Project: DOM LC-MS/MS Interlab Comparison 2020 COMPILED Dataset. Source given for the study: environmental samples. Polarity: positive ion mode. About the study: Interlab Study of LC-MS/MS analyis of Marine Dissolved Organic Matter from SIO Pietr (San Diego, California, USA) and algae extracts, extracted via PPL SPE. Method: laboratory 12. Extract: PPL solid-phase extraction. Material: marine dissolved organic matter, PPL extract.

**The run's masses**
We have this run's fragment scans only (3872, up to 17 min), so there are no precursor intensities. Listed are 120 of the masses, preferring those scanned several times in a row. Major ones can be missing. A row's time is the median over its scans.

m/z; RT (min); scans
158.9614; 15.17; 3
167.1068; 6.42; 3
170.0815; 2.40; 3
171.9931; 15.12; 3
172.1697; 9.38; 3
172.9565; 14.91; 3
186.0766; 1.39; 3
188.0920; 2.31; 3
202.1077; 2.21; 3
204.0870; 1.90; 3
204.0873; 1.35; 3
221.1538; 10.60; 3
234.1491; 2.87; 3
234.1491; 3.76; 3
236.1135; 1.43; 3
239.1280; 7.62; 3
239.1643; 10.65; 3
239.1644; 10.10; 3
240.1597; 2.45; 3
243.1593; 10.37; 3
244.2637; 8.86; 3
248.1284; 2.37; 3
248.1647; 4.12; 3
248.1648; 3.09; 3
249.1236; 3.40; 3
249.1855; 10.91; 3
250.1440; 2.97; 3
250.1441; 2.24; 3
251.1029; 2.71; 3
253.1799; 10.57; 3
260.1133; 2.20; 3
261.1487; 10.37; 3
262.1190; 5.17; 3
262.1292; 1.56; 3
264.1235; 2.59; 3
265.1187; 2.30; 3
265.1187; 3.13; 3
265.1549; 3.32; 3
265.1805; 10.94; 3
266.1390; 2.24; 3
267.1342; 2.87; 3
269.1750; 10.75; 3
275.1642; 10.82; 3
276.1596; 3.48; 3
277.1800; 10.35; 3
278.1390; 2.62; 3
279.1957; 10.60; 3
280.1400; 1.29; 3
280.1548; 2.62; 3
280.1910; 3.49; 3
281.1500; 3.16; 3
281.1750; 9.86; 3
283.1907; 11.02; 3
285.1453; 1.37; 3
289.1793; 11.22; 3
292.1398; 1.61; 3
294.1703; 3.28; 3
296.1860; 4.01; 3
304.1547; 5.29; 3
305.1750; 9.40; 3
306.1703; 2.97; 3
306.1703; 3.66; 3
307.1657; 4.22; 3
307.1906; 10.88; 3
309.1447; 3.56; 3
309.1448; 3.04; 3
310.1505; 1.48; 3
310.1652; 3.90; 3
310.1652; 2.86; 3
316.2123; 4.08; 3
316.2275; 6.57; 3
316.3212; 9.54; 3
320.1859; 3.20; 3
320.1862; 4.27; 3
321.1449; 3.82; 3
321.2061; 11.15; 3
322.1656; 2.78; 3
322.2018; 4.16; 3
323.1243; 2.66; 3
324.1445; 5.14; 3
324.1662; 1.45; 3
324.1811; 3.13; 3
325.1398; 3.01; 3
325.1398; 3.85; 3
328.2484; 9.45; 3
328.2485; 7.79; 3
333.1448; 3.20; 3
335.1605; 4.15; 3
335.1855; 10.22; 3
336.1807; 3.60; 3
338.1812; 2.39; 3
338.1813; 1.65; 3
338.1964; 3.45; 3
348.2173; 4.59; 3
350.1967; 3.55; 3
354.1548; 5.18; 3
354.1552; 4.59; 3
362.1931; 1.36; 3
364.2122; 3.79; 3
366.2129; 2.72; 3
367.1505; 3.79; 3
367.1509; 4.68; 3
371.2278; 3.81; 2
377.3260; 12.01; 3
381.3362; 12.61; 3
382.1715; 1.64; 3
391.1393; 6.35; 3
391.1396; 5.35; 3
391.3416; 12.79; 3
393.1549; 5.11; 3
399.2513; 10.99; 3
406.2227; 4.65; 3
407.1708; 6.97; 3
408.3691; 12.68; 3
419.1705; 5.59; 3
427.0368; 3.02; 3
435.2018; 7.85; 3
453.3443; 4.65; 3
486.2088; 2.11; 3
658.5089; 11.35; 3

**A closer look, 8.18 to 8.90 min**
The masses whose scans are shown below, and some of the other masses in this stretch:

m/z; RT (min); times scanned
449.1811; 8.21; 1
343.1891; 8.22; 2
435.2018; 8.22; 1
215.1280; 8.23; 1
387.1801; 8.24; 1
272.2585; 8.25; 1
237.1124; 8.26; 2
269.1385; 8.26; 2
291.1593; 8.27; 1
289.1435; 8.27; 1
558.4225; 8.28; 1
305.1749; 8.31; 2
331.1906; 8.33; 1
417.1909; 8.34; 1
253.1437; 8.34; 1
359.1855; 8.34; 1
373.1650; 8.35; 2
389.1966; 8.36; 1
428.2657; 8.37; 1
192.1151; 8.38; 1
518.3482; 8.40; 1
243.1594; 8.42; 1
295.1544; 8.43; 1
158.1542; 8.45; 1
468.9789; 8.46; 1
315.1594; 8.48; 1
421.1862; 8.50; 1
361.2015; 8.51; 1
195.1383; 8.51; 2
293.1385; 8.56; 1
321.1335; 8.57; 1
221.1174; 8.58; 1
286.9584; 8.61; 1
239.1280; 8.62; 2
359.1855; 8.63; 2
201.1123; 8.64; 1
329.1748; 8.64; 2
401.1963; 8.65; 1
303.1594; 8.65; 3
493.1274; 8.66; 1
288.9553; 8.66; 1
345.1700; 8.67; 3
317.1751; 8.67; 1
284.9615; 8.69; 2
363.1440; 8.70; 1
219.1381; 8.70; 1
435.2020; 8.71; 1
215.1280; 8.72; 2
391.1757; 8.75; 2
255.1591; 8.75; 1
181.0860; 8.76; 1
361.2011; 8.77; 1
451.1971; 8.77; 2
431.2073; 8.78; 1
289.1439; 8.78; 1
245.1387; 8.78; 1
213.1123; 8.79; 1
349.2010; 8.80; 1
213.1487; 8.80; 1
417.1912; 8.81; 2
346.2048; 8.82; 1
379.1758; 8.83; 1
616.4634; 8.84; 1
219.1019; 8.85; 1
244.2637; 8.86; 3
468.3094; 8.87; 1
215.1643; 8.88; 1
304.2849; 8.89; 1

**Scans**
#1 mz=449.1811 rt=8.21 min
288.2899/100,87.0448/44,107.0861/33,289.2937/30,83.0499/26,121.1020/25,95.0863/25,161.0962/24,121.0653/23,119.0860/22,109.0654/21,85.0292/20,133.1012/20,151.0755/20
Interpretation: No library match. No formula scored well. Fragments with one fitting formula: 121.0653 C8H9O+, 119.0860 C9H11+, 109.0654 C7H9O+, 107.0861 C8H11+, 95.0863 C7H11+, 87.0448 C4H7O2+, 85.0292 C4H5O2+, 83.0499 C5H7O+.

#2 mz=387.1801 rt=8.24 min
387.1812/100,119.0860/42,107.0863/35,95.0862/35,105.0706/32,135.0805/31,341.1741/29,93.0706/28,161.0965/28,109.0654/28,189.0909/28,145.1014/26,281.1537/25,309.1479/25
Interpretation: Ion formula C22H27O6+; adduct and structure open.
Assigned peaks: 93.0706 C7H9+; 95.0862 C7H11+; 105.0706 C8H9+; 107.0863 C8H11+; 109.0654 C7H9O+; 119.0860 C9H11+; 135.0805 C9H11O+; 145.1014 C11H13+; 161.0965 C11H13O+; 189.0909 C12H13O2+; 281.1537 C19H21O2+; 341.1741 C21H25O4+ loss of CH2O2; 387.1812 C22H27O6+ (precursor)

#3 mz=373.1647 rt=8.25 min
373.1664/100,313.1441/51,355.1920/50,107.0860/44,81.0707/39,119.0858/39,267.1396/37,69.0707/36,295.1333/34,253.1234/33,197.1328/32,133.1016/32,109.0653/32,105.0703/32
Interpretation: Ion formula C21H25O6+; adduct and structure open.
Assigned peaks: 69.0707 C5H9+; 81.0707 C6H9+; 105.0703 C8H9+; 107.0860 C8H11+; 109.0653 C7H9O+; 119.0858 C9H11+; 197.1328 C15H17+; 253.1234 C17H17O2+; 267.1396 C18H19O2+; 295.1333 C19H19O3+ loss of C2H6O3; 313.1441 C19H21O4+ loss of C2H4O2; 373.1664 C21H25O6+ (precursor)

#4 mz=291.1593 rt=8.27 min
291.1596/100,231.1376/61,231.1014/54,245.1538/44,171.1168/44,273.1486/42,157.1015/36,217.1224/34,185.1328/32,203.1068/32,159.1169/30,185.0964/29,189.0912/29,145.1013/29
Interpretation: Ion formula C17H23O4+; adduct and structure open.
Assigned peaks: 145.1013 C11H13+; 157.1015 C12H13+; 159.1169 C12H15+; 171.1168 C13H15+; 185.0964 C13H13O+; 185.1328 C14H17+; 189.0912 C12H13O2+; 203.1068 C13H15O2+ loss of C4H8O2; 217.1224 C14H17O2+ loss of C3H6O2; 231.1014 C14H15O3+ loss of C3H8O; 231.1376 C15H19O2+ loss of C2H4O2; 245.1538 C16H21O2+ loss of CH2O2; 273.1486 C17H21O3+ loss of H2O; 291.1596 C17H23O4+ (precursor)

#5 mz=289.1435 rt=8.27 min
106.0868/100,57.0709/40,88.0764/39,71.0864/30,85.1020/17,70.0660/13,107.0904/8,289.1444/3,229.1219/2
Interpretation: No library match. No formula scored well. Fragments with one fitting formula: 106.0868 C4H12NO2+, 88.0764 C4H10NO+, 85.1020 C6H13+, 71.0864 C5H11+, 70.0660 C4H8N+, 57.0709 C4H9+.

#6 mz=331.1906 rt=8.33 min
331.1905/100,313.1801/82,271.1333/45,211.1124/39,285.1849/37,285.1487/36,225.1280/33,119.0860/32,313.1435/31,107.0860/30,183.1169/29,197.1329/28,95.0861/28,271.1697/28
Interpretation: Ion formula C20H27O4+; adduct and structure open.
Assigned peaks: 95.0861 C7H11+; 107.0860 C8H11+; 119.0860 C9H11+; 183.1169 C14H15+; 197.1329 C15H17+; 211.1124 C15H15O+; 225.1280 C16H17O+; 271.1333 C17H19O3+ loss of C3H8O; 271.1697 C18H23O2+ loss of C2H4O2; 285.1487 C18H21O3+ loss of C2H6O; 285.1849 C19H25O2+ loss of CH2O2; 313.1801 C20H25O3+ loss of H2O; 331.1905 C20H27O4+ (precursor)

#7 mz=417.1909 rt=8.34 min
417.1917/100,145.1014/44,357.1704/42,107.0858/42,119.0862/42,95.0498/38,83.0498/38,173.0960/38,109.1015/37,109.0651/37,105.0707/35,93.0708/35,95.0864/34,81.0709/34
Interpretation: Ion formula C23H29O7+; adduct and structure open.
Structure candidates for C23H28O7 [M+H]+, most likely first: COC1=C(C)C2CC(=O)OC3CC4C(C)C=C(OC(C)=O)C(=O)C4(C)C(C1=O)C32C: 26%; COC(=O)C1C2C(=O)C3C(C(=O)OC)C4(C)C=C(C)C3(O4)C(C)C23OC1(C)C=C3C: 3%; COC(=O)C1CC(OC(C)=O)C(=O)C2C3(C)CC(c4ccoc4)OC=C3CCC12C: 3%; none of these: 68%
Assigned peaks: 81.0709 C6H9+; 83.0498 C5H7O+; 93.0708 C7H9+; 95.0498 C6H7O+; 95.0864 C7H11+; 105.0707 C8H9+; 107.0858 C8H11+; 109.0651 C7H9O+; 109.1015 C8H13+; 119.0862 C9H11+; 145.1014 C11H13+; 173.0960 C12H13O+; 357.1704 C21H25O5+ loss of C2H4O2; 417.1917 C23H29O7+ (precursor)

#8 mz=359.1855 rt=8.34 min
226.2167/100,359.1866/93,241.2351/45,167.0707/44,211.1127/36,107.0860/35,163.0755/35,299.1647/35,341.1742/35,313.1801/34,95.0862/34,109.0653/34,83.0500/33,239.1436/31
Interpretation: Ion formula C21H27O5+; adduct and structure open.
Assigned peaks: 83.0500 C5H7O+; 95.0862 C7H11+; 107.0860 C8H11+; 109.0653 C7H9O+; 163.0755 C10H11O2+; 167.0707 C9H11O3+; 211.1127 C15H15O+; 239.1436 C17H19O+; 299.1647 C19H23O3+ loss of C2H4O2; 313.1801 C20H25O3+ loss of CH2O2; 341.1742 C21H25O4+ loss of H2O; 359.1866 C21H27O5+ (precursor)

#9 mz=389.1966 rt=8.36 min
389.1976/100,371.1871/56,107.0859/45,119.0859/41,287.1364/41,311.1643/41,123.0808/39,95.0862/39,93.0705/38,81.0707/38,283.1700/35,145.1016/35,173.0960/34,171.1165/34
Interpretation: Ion formula C22H29O6+; adduct and structure open.
Assigned peaks: 81.0707 C6H9+; 93.0705 C7H9+; 95.0862 C7H11+; 107.0859 C8H11+; 119.0859 C9H11+; 145.1016 C11H13+; 171.1165 C13H15+; 173.0960 C12H13O+; 283.1700 C19H23O2+; 311.1643 C20H23O3+ loss of C2H6O3; 371.1871 C22H27O5+ loss of H2O; 389.1976 C22H29O6+ (precursor)

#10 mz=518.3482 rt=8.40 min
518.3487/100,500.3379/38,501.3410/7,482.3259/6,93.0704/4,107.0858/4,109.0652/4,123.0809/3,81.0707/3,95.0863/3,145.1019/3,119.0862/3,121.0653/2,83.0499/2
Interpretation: Ion formula probably C30H48NO6+.
Assigned peaks: 81.0707 C6H9+; 83.0499 C5H7O+; 93.0704 C7H9+; 95.0863 C7H11+; 107.0858 C8H11+; 109.0652 C7H9O+; 119.0862 C9H11+; 121.0653 C8H9O+; 145.1019 C11H13+; 482.3259 C30H44NO4+ loss of 2 H2O; 500.3379 C30H46NO5+ loss of H2O; 518.3487 C30H48NO6+ (precursor)

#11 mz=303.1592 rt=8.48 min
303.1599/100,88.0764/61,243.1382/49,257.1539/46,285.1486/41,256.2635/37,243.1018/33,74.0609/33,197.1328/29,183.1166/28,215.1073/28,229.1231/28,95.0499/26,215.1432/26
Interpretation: Ion formula C18H23O4+; adduct and structure open.
Assigned peaks: 95.0499 C6H7O+; 183.1166 C14H15+; 197.1328 C15H17+; 215.1073 C14H15O2+ loss of C4H8O2; 215.1432 C15H19O+ loss of C3H4O3; 229.1231 C15H17O2+ loss of C3H6O2; 243.1018 C15H15O3+ loss of C3H8O; 243.1382 C16H19O2+ loss of C2H4O2; 257.1539 C17H21O2+ loss of CH2O2; 285.1486 C18H21O3+ loss of H2O; 303.1599 C18H23O4+ (precursor)

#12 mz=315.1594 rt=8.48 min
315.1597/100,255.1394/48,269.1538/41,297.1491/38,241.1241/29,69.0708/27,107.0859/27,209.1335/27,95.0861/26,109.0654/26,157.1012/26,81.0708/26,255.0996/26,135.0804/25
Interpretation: Ion formula C19H23O4+; adduct and structure open.
Assigned peaks: 69.0708 C5H9+; 81.0708 C6H9+; 95.0861 C7H11+; 107.0859 C8H11+; 109.0654 C7H9O+; 135.0804 C9H11O+; 157.1012 C12H13+; 209.1335 C16H17+; 241.1241 C16H17O2+ loss of C3H6O2; 255.1394 C17H19O2+ loss of C2H4O2; 269.1538 C18H21O2+ loss of CH2O2; 297.1491 C19H21O3+ loss of H2O; 315.1597 C19H23O4+ (precursor)

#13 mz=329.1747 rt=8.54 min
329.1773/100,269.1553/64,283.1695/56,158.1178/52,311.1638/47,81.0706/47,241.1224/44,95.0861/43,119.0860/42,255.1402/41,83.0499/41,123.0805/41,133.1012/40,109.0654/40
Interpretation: Ion formula C20H25O4+; adduct and structure open.
Assigned peaks: 81.0706 C6H9+; 83.0499 C5H7O+; 95.0861 C7H11+; 109.0654 C7H9O+; 119.0860 C9H11+; 241.1224 C16H17O2+ loss of C4H8O2; 255.1402 C17H19O2+ loss of C3H6O2; 269.1553 C18H21O2+ loss of C2H4O2; 283.1695 C19H23O2+ loss of CH2O2; 311.1638 C20H23O3+ loss of H2O; 329.1773 C20H25O4+ (precursor)

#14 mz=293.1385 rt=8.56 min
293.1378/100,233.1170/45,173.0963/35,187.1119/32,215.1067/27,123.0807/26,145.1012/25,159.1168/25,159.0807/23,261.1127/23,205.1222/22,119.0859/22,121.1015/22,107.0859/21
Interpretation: Ion formula C16H21O5+; adduct and structure open.
Assigned peaks: 107.0859 C8H11+; 119.0859 C9H11+; 145.1012 C11H13+; 159.0807 C11H11O+; 159.1168 C12H15+; 173.0963 C12H13O+; 187.1119 C13H15O+; 205.1222 C13H17O2+ loss of C3H4O3; 215.1067 C14H15O2+ loss of C2H6O3; 233.1170 C14H17O3+ loss of C2H4O2; 261.1127 C15H17O4+ loss of CH4O; 293.1378 C16H21O5+ (precursor)

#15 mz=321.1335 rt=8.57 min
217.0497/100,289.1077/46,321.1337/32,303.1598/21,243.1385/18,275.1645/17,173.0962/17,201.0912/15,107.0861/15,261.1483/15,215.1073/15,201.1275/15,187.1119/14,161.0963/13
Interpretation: Likely formula C17H20O6 ([M+H]+, ion C17H21O6+).
Assigned peaks: 107.0861 C8H11+; 161.0963 C11H13O+; 173.0962 C12H13O+; 187.1119 C13H15O+; 201.0912 C13H13O2+; 201.1275 C14H17O+; 215.1073 C14H15O2+; 217.0497 C12H9O4+; 243.1385 C16H19O2+ loss of CH2O4; 289.1077 C16H17O5+ loss of CH4O; 321.1337 C17H21O6+ (precursor)

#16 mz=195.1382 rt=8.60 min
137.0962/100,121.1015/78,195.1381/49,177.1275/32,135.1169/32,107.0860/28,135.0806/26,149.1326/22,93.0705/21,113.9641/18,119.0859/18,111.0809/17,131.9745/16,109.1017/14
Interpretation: Ion formula C12H19O2+; adduct and structure open.
Assigned peaks: 93.0705 C7H9+; 107.0860 C8H11+ loss of C4H8O2; 109.1017 C8H13+ loss of C4H6O2; 111.0809 C7H11O+ loss of C5H8O; 119.0859 C9H11+ loss of C3H8O2; 135.0806 C9H11O+ loss of C3H8O; 135.1169 C10H15+ loss of C2H4O2; 137.0962 C9H13O+ loss of C3H6O; 149.1326 C11H17+ loss of CH2O2; 177.1275 C12H17O+ loss of H2O; 195.1381 C12H19O2+ (precursor)

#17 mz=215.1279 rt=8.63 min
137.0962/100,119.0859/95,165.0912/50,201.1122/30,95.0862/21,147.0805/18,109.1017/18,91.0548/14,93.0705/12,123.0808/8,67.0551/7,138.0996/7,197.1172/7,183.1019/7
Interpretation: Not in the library, but it fragments like 10-Methoxy-10-oxodecanoic acid (COC(=O)CCCCCCCCC(=O)O) offset by -2.0157 = -H2. That gives C11H18O4 ([M+H]+). Treat the relationship as a lead only.
Assigned peaks: 67.0551 C5H7+; 91.0548 C7H7+; 93.0705 C7H9+; 95.0862 C7H11+; 109.1017 C8H13+; 119.0859 C9H11+; 137.0962 C9H13O+ loss of C2H6O3; 147.0805 C10H11O+; 165.0912 C10H13O2+; 183.1019 C10H15O3+ loss of CH4O; 201.1122 C10H17O4+ loss of CH2

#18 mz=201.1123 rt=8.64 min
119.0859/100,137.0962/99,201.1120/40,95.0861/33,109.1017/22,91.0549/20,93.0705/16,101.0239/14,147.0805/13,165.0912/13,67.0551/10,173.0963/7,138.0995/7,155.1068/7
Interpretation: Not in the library, but it fragments like Azelaic acid (O=C(O)CCCCCCCC(=O)O) offset by +12.0000 = +C. Formula C10H16O4, [M+H]+. The link is tentative.
Assigned peaks: 67.0551 C5H7+; 91.0549 C7H7+; 93.0705 C7H9+; 95.0861 C7H11+; 109.1017 C8H13+ loss of C2H4O4; 119.0859 C9H11+; 137.0962 C9H13O+ loss of CH2O2 + H2O; 147.0805 C10H11O+ loss of 3 H2O; 155.1068 C9H15O2+ loss of CH2O2; 165.0912 C10H13O2+ loss of 2 H2O; 201.1120 C10H17O4+ (precursor)

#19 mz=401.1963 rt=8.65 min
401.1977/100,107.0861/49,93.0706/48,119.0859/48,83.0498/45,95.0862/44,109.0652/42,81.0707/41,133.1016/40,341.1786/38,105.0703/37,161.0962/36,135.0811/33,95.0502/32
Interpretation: Ion formula C23H29O6+; adduct and structure open.
Assigned peaks: 81.0707 C6H9+; 83.0498 C5H7O+; 93.0706 C7H9+; 95.0502 C6H7O+; 95.0862 C7H11+; 105.0703 C8H9+; 107.0861 C8H11+; 109.0652 C7H9O+; 119.0859 C9H11+; 135.0811 C9H11O+; 161.0962 C11H13O+; 401.1977 C23H29O6+ (precursor)

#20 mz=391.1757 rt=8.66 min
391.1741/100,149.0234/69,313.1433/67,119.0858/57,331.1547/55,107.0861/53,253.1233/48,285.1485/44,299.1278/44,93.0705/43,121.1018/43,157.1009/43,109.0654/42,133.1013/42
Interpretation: Likely formula C21H26O7 ([M+H]+, ion C21H27O7+).
Structure candidates for C21H26O7 [M+H]+, most likely first: C=C1CC23CC1(O)CCC2C12CCCC(C(=O)OC)(C(=O)O1)C2C3C(=O)OC: 5%; Salvinorin B, COC(=O)C1CC(O)C(=O)C2C1(C)CCC1C(=O)OC(c3ccoc3)CC12C: 5%; C=C1CC23CC1(O)CCC2C12C=COC(O1)C(C)(C(=O)OC)C2C3C(=O)OC: 4%; none of these: 86%
Assigned peaks: 93.0705 C7H9+; 107.0861 C8H11+; 109.0654 C7H9O+; 119.0858 C9H11+; 149.0234 C8H5O3+; 157.1009 C12H13+; 253.1233 C17H17O2+; 285.1485 C18H21O3+; 299.1278 C18H19O4+ loss of C3H8O3; 313.1433 C19H21O4+ loss of C2H6O3; 331.1547 C19H23O5+ loss of C2H4O2; 391.1741 C21H27O7+ (precursor)

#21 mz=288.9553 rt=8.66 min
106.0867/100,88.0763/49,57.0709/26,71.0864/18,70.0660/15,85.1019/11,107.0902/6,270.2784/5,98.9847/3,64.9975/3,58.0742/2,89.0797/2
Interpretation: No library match. No formula scored well. Fragments with one fitting formula: 88.0763 C4H10NO+, 85.1019 C6H13+, 71.0864 C5H11+, 70.0660 C4H8N+, 57.0709 C4H9+.

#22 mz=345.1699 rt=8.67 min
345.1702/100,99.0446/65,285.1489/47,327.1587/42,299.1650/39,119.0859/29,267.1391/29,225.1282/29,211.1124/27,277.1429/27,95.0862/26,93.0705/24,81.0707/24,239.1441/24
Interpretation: Ion formula C20H25O5+; adduct and structure open.
Assigned peaks: 81.0707 C6H9+; 93.0705 C7H9+; 95.0862 C7H11+; 99.0446 C5H7O2+; 119.0859 C9H11+; 211.1124 C15H15O+; 225.1282 C16H17O+; 239.1441 C17H19O+; 267.1391 C18H19O2+ loss of C2H6O3; 285.1489 C18H21O3+ loss of C2H4O2; 299.1650 C19H23O3+ loss of CH2O2; 327.1587 C20H23O4+ loss of H2O; 345.1702 C20H25O5+ (precursor)

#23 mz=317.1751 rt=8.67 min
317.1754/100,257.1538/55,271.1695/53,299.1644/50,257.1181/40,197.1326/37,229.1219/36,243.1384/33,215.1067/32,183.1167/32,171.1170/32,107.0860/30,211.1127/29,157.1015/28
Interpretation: Ion formula C19H25O4+; adduct and structure open.
Assigned peaks: 107.0860 C8H11+; 157.1015 C12H13+; 171.1170 C13H15+; 183.1167 C14H15+; 197.1326 C15H17+; 211.1127 C15H15O+; 215.1067 C14H15O2+; 229.1219 C15H17O2+ loss of C4H8O2; 243.1384 C16H19O2+ loss of C3H6O2; 257.1181 C16H17O3+ loss of C3H8O; 257.1538 C17H21O2+ loss of C2H4O2; 271.1695 C18H23O2+ loss of CH2O2; 299.1644 C19H23O3+ loss of H2O; 317.1754 C19H25O4+ (precursor)

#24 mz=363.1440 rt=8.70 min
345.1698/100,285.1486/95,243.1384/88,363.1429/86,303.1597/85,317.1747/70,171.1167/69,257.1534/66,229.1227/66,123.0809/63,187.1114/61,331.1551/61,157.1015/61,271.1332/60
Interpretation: Likely formula C19H22O7 ([M+H]+, ion C19H23O7+).
Structure candidates for C19H22O7 [M+H]+, most likely first: Nagilactone C, CC(C)c1oc(=O)cc2c1C(O)C1OC(=O)C3(C)C(O)C4OC4C2(C)C13: 14%; CC1C(=O)OC2CC34C5OC(=O)C3(OC3OC(=O)C(C)C34C(C)C5C)C21: 4%; none of these: 82%
Assigned peaks: 157.1015 C12H13+; 171.1167 C13H15+; 187.1114 C13H15O+; 229.1227 C15H17O2+; 243.1384 C16H19O2+; 257.1534 C17H21O2+; 271.1332 C17H19O3+ loss of C2H4O4; 285.1486 C18H21O3+ loss of CH2O4; 363.1429 C19H23O7+ (precursor)

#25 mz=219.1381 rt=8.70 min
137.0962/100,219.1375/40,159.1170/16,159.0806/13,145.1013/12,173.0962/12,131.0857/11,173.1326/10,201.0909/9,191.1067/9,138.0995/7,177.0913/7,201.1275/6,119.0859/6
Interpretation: Ion formula C14H19O2+; adduct and structure open.
Assigned peaks: 119.0859 C9H11+; 131.0857 C10H11+ loss of C4H8O2; 137.0962 C9H13O+ loss of C5H6O; 145.1013 C11H13+ loss of C3H6O2; 159.0806 C11H11O+ loss of C3H8O; 159.1170 C12H15+ loss of C2H4O2; 173.0962 C12H13O+ loss of C2H6O; 173.1326 C13H17+ loss of CH2O2; 177.0913 C11H13O2+ loss of C3H6; 191.1067 C12H15O2+ loss of C2H4; 201.1275 C14H17O+ loss of H2O; 219.1375 C14H19O2+ (precursor)

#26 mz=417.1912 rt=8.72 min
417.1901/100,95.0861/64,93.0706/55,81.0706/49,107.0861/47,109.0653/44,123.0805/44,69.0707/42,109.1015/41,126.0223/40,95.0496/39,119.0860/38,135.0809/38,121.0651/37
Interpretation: Ion formula C23H29O7+; adduct and structure open.
Assigned peaks: 69.0707 C5H9+; 81.0706 C6H9+; 93.0706 C7H9+; 95.0496 C6H7O+; 95.0861 C7H11+; 107.0861 C8H11+; 109.0653 C7H9O+; 109.1015 C8H13+; 119.0860 C9H11+; 121.0651 C8H9O+; 135.0809 C9H11O+; 417.1901 C23H29O7+ (precursor)

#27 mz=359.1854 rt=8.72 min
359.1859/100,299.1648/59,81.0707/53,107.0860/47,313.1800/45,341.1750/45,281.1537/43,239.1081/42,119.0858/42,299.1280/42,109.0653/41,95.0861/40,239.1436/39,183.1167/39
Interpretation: Ion formula C21H27O5+; adduct and structure open.
Assigned peaks: 81.0707 C6H9+; 95.0861 C7H11+; 107.0860 C8H11+; 109.0653 C7H9O+; 119.0858 C9H11+; 183.1167 C14H15+; 239.1081 C16H15O2+; 239.1436 C17H19O+; 281.1537 C19H21O2+ loss of C2H6O3; 299.1280 C18H19O4+ loss of C3H8O; 299.1648 C19H23O3+ loss of C2H4O2; 313.1800 C20H25O3+ loss of CH2O2; 341.1750 C21H25O4+ loss of H2O; 359.1859 C21H27O5+ (precursor)

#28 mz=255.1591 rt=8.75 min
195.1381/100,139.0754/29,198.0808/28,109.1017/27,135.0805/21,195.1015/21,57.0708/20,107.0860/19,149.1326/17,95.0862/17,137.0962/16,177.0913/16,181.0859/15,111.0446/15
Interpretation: Likely formula C14H22O4 ([M+H]+, ion C14H23O4+).
Assigned peaks: 57.0708 C4H9+; 95.0862 C7H11+; 107.0860 C8H11+; 109.1017 C8H13+; 111.0446 C6H7O2+; 135.0805 C9H11O+; 137.0962 C9H13O+; 139.0754 C8H11O2+; 149.1326 C11H17+; 177.0913 C11H13O2+; 181.0859 C10H13O3+ loss of C4H10O; 195.1015 C11H15O3+ loss of C3H8O; 195.1381 C12H19O2+ loss of C2H4O2

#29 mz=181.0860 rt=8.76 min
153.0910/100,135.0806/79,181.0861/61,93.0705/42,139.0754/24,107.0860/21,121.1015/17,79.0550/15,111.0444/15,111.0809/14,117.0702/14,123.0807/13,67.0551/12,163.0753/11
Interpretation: Ion formula C10H13O3+; adduct and structure open.
Assigned peaks: 67.0551 C5H7+; 79.0550 C6H7+; 93.0705 C7H9+ loss of C3H4O3; 107.0860 C8H11+ loss of C2H2O3; 111.0444 C6H7O2+ loss of C4H6O; 111.0809 C7H11O+ loss of C3H2O2; 117.0702 C9H9+ loss of CH2O2 + H2O; 135.0806 C9H11O+ loss of CH2O2; 139.0754 C8H11O2+ loss of C2H2O; 153.0910 C9H13O2+ loss of CO; 163.0753 C10H11O2+ loss of H2O; 181.0861 C10H13O3+ (precursor)

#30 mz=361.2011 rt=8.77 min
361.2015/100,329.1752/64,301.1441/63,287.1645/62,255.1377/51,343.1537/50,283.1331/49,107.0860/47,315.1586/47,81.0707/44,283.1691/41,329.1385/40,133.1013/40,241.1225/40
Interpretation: Ion formula C21H29O5+; adduct and structure open.
Assigned peaks: 81.0707 C6H9+; 107.0860 C8H11+; 241.1225 C16H17O2+; 255.1377 C17H19O2+; 283.1331 C18H19O3+; 283.1691 C19H23O2+ loss of C2H6O3; 287.1645 C18H23O3+ loss of C3H6O2; 301.1441 C18H21O4+ loss of C3H8O; 315.1586 C19H23O4+ loss of C2H6O; 329.1752 C20H25O4+ loss of CH4O; 361.2015 C21H29O5+ (precursor)

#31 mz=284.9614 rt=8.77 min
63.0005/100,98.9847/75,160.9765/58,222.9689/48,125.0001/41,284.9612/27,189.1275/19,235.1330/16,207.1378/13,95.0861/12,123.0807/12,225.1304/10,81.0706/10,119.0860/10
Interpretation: Likely formula C6H12Cl3O4P ([M+H]+, ion C6H13Cl3O4P+).
Structure candidates for C6H12Cl3O4P [M+H]+, most likely first: Tris(2-chloroethyl) phosphate, O=P(OCCCl)(OCCCl)OCCCl: 35%; none of these: 65%
Assigned peaks: 81.0706 C6H9+; 284.9612 C6H13Cl3O4P+ (precursor)

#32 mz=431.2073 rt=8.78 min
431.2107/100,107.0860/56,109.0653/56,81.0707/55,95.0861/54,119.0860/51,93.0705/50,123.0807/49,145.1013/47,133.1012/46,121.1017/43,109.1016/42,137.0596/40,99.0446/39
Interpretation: Ion formula C24H31O7+; adduct and structure open.
Assigned peaks: 81.0707 C6H9+; 93.0705 C7H9+; 95.0861 C7H11+; 99.0446 C5H7O2+; 107.0860 C8H11+; 109.0653 C7H9O+; 109.1016 C8H13+; 119.0860 C9H11+; 137.0596 C8H9O2+; 145.1013 C11H13+; 431.2107 C24H31O7+ (precursor)

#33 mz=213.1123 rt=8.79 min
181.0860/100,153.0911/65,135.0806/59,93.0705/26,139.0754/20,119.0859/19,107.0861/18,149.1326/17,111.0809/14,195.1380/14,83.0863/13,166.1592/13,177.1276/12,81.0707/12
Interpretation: Ion formula C11H17O4+; adduct and structure open.
Assigned peaks: 81.0707 C6H9+; 83.0863 C6H11+; 93.0705 C7H9+; 107.0861 C8H11+; 111.0809 C7H11O+; 119.0859 C9H11+ loss of C2H6O4; 135.0806 C9H11O+ loss of C2H6O3; 139.0754 C8H11O2+ loss of C3H6O2; 153.0911 C9H13O2+ loss of C2H4O2; 181.0860 C10H13O3+ loss of CH4O

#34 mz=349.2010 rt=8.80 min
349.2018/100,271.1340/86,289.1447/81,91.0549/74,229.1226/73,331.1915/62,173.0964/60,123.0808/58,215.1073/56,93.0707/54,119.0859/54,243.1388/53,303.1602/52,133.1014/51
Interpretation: Ion formula C20H29O5+; adduct and structure open.
Assigned peaks: 91.0549 C7H7+; 93.0707 C7H9+; 119.0859 C9H11+; 173.0964 C12H13O+; 215.1073 C14H15O2+; 229.1226 C15H17O2+; 243.1388 C16H19O2+; 271.1340 C17H19O3+; 289.1447 C17H21O4+ loss of C3H8O; 303.1602 C18H23O4+ loss of C2H6O; 331.1915 C20H27O4+ loss of H2O; 349.2018 C20H29O5+ (precursor)

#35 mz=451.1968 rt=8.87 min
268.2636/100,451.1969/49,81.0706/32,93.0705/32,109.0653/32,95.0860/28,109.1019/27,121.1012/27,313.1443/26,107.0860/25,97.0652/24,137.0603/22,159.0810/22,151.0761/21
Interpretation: Ion formula probably C23H31O9+.
Assigned peaks: 81.0706 C6H9+; 93.0705 C7H9+; 95.0860 C7H11+; 97.0652 C6H9O+; 107.0860 C8H11+; 109.0653 C7H9O+; 109.1019 C8H13+; 137.0603 C8H9O2+; 151.0761 C9H11O2+; 159.0810 C11H11O+; 313.1443 C19H21O4+; 451.1969 C23H31O9+ (precursor)

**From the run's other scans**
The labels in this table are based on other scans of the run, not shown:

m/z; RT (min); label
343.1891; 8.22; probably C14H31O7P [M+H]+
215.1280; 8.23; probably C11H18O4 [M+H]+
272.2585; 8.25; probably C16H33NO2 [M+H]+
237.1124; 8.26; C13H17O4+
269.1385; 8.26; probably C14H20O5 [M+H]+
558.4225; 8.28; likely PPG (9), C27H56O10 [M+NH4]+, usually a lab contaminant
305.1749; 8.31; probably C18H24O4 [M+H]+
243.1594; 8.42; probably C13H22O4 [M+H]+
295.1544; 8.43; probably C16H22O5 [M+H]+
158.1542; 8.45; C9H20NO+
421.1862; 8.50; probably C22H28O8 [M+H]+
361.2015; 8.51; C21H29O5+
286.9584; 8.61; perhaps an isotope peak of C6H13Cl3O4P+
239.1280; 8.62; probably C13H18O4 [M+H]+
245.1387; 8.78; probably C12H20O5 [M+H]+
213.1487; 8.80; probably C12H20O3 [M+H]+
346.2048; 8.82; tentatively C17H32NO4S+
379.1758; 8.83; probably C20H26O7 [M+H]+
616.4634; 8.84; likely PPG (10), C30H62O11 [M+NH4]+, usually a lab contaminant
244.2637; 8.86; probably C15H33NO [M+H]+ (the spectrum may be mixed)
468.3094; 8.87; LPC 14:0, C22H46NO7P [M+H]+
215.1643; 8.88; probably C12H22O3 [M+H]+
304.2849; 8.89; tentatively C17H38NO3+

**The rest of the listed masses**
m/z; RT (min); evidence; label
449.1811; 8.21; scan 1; not assigned
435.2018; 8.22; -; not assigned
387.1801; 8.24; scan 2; C22H27O6+
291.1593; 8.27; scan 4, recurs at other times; C17H23O4+ (perhaps background, or a peak's tail)
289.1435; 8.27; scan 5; not assigned
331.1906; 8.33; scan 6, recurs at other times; C20H27O4+ (perhaps background, or a peak's tail)
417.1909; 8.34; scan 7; C23H29O7+
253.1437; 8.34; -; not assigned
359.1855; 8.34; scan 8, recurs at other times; C21H27O5+ (perhaps background, or a peak's tail)
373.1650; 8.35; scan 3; C21H25O6+
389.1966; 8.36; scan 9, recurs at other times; C22H29O6+ (perhaps background, or a peak's tail)
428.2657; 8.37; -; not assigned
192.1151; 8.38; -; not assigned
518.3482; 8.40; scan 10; tentatively C30H48NO6+
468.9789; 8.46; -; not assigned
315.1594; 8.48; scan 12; C19H23O4+
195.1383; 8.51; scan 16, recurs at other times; C12H19O2+ (perhaps background, or a peak's tail)
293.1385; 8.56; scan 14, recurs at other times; C16H21O5+ (perhaps background, or a peak's tail)
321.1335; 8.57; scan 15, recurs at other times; probably C17H20O6 [M+H]+ (perhaps background, or a peak's tail)
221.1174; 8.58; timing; probably [M+H-H2O]+ of the molecule that gives 239.1280 (C13H18O4)
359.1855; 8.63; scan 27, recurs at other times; C21H27O5+ (perhaps background, or a peak's tail)
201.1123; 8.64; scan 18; probably C10H16O4 [M+H]+
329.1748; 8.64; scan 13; C20H25O4+
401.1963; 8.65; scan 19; C23H29O6+
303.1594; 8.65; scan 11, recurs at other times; C18H23O4+ (perhaps background, or a peak's tail)
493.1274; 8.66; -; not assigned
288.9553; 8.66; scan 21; not assigned
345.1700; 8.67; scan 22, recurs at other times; C20H25O5+ (perhaps background, or a peak's tail)
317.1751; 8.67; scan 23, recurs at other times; C19H25O4+ (perhaps background, or a peak's tail)
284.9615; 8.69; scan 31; probably C6H12Cl3O4P [M+H]+
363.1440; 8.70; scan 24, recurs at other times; probably C19H22O7 [M+H]+ (perhaps background, or a peak's tail)
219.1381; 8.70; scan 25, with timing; probably [M+H-2H2O]+ of the molecule that gives 255.1591 (C14H22O4)
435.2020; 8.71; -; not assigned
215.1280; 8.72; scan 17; probably C11H18O4 [M+H]+
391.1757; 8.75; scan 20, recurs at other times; probably C21H26O7 [M+H]+ (perhaps background, or a peak's tail)
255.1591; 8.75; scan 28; probably C14H22O4 [M+H]+
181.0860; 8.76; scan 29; C10H13O3+
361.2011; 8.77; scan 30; C21H29O5+
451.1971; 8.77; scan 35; tentatively C23H31O9+
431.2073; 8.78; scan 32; C24H31O7+
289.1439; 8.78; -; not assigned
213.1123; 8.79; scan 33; C11H17O4+
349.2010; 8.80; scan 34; C20H29O5+
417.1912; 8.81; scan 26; C23H29O7+
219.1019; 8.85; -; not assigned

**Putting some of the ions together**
- At 8.62 min, 2 masses probably come from one molecule, C13H18O4: 239.1280 [M+H]+ and 221.1174 [M+H-H2O]+.
- At 8.75 min, 2 masses probably come from one molecule, C14H22O4: 255.1591 [M+H]+ and 219.1381 [M+H-2H2O]+.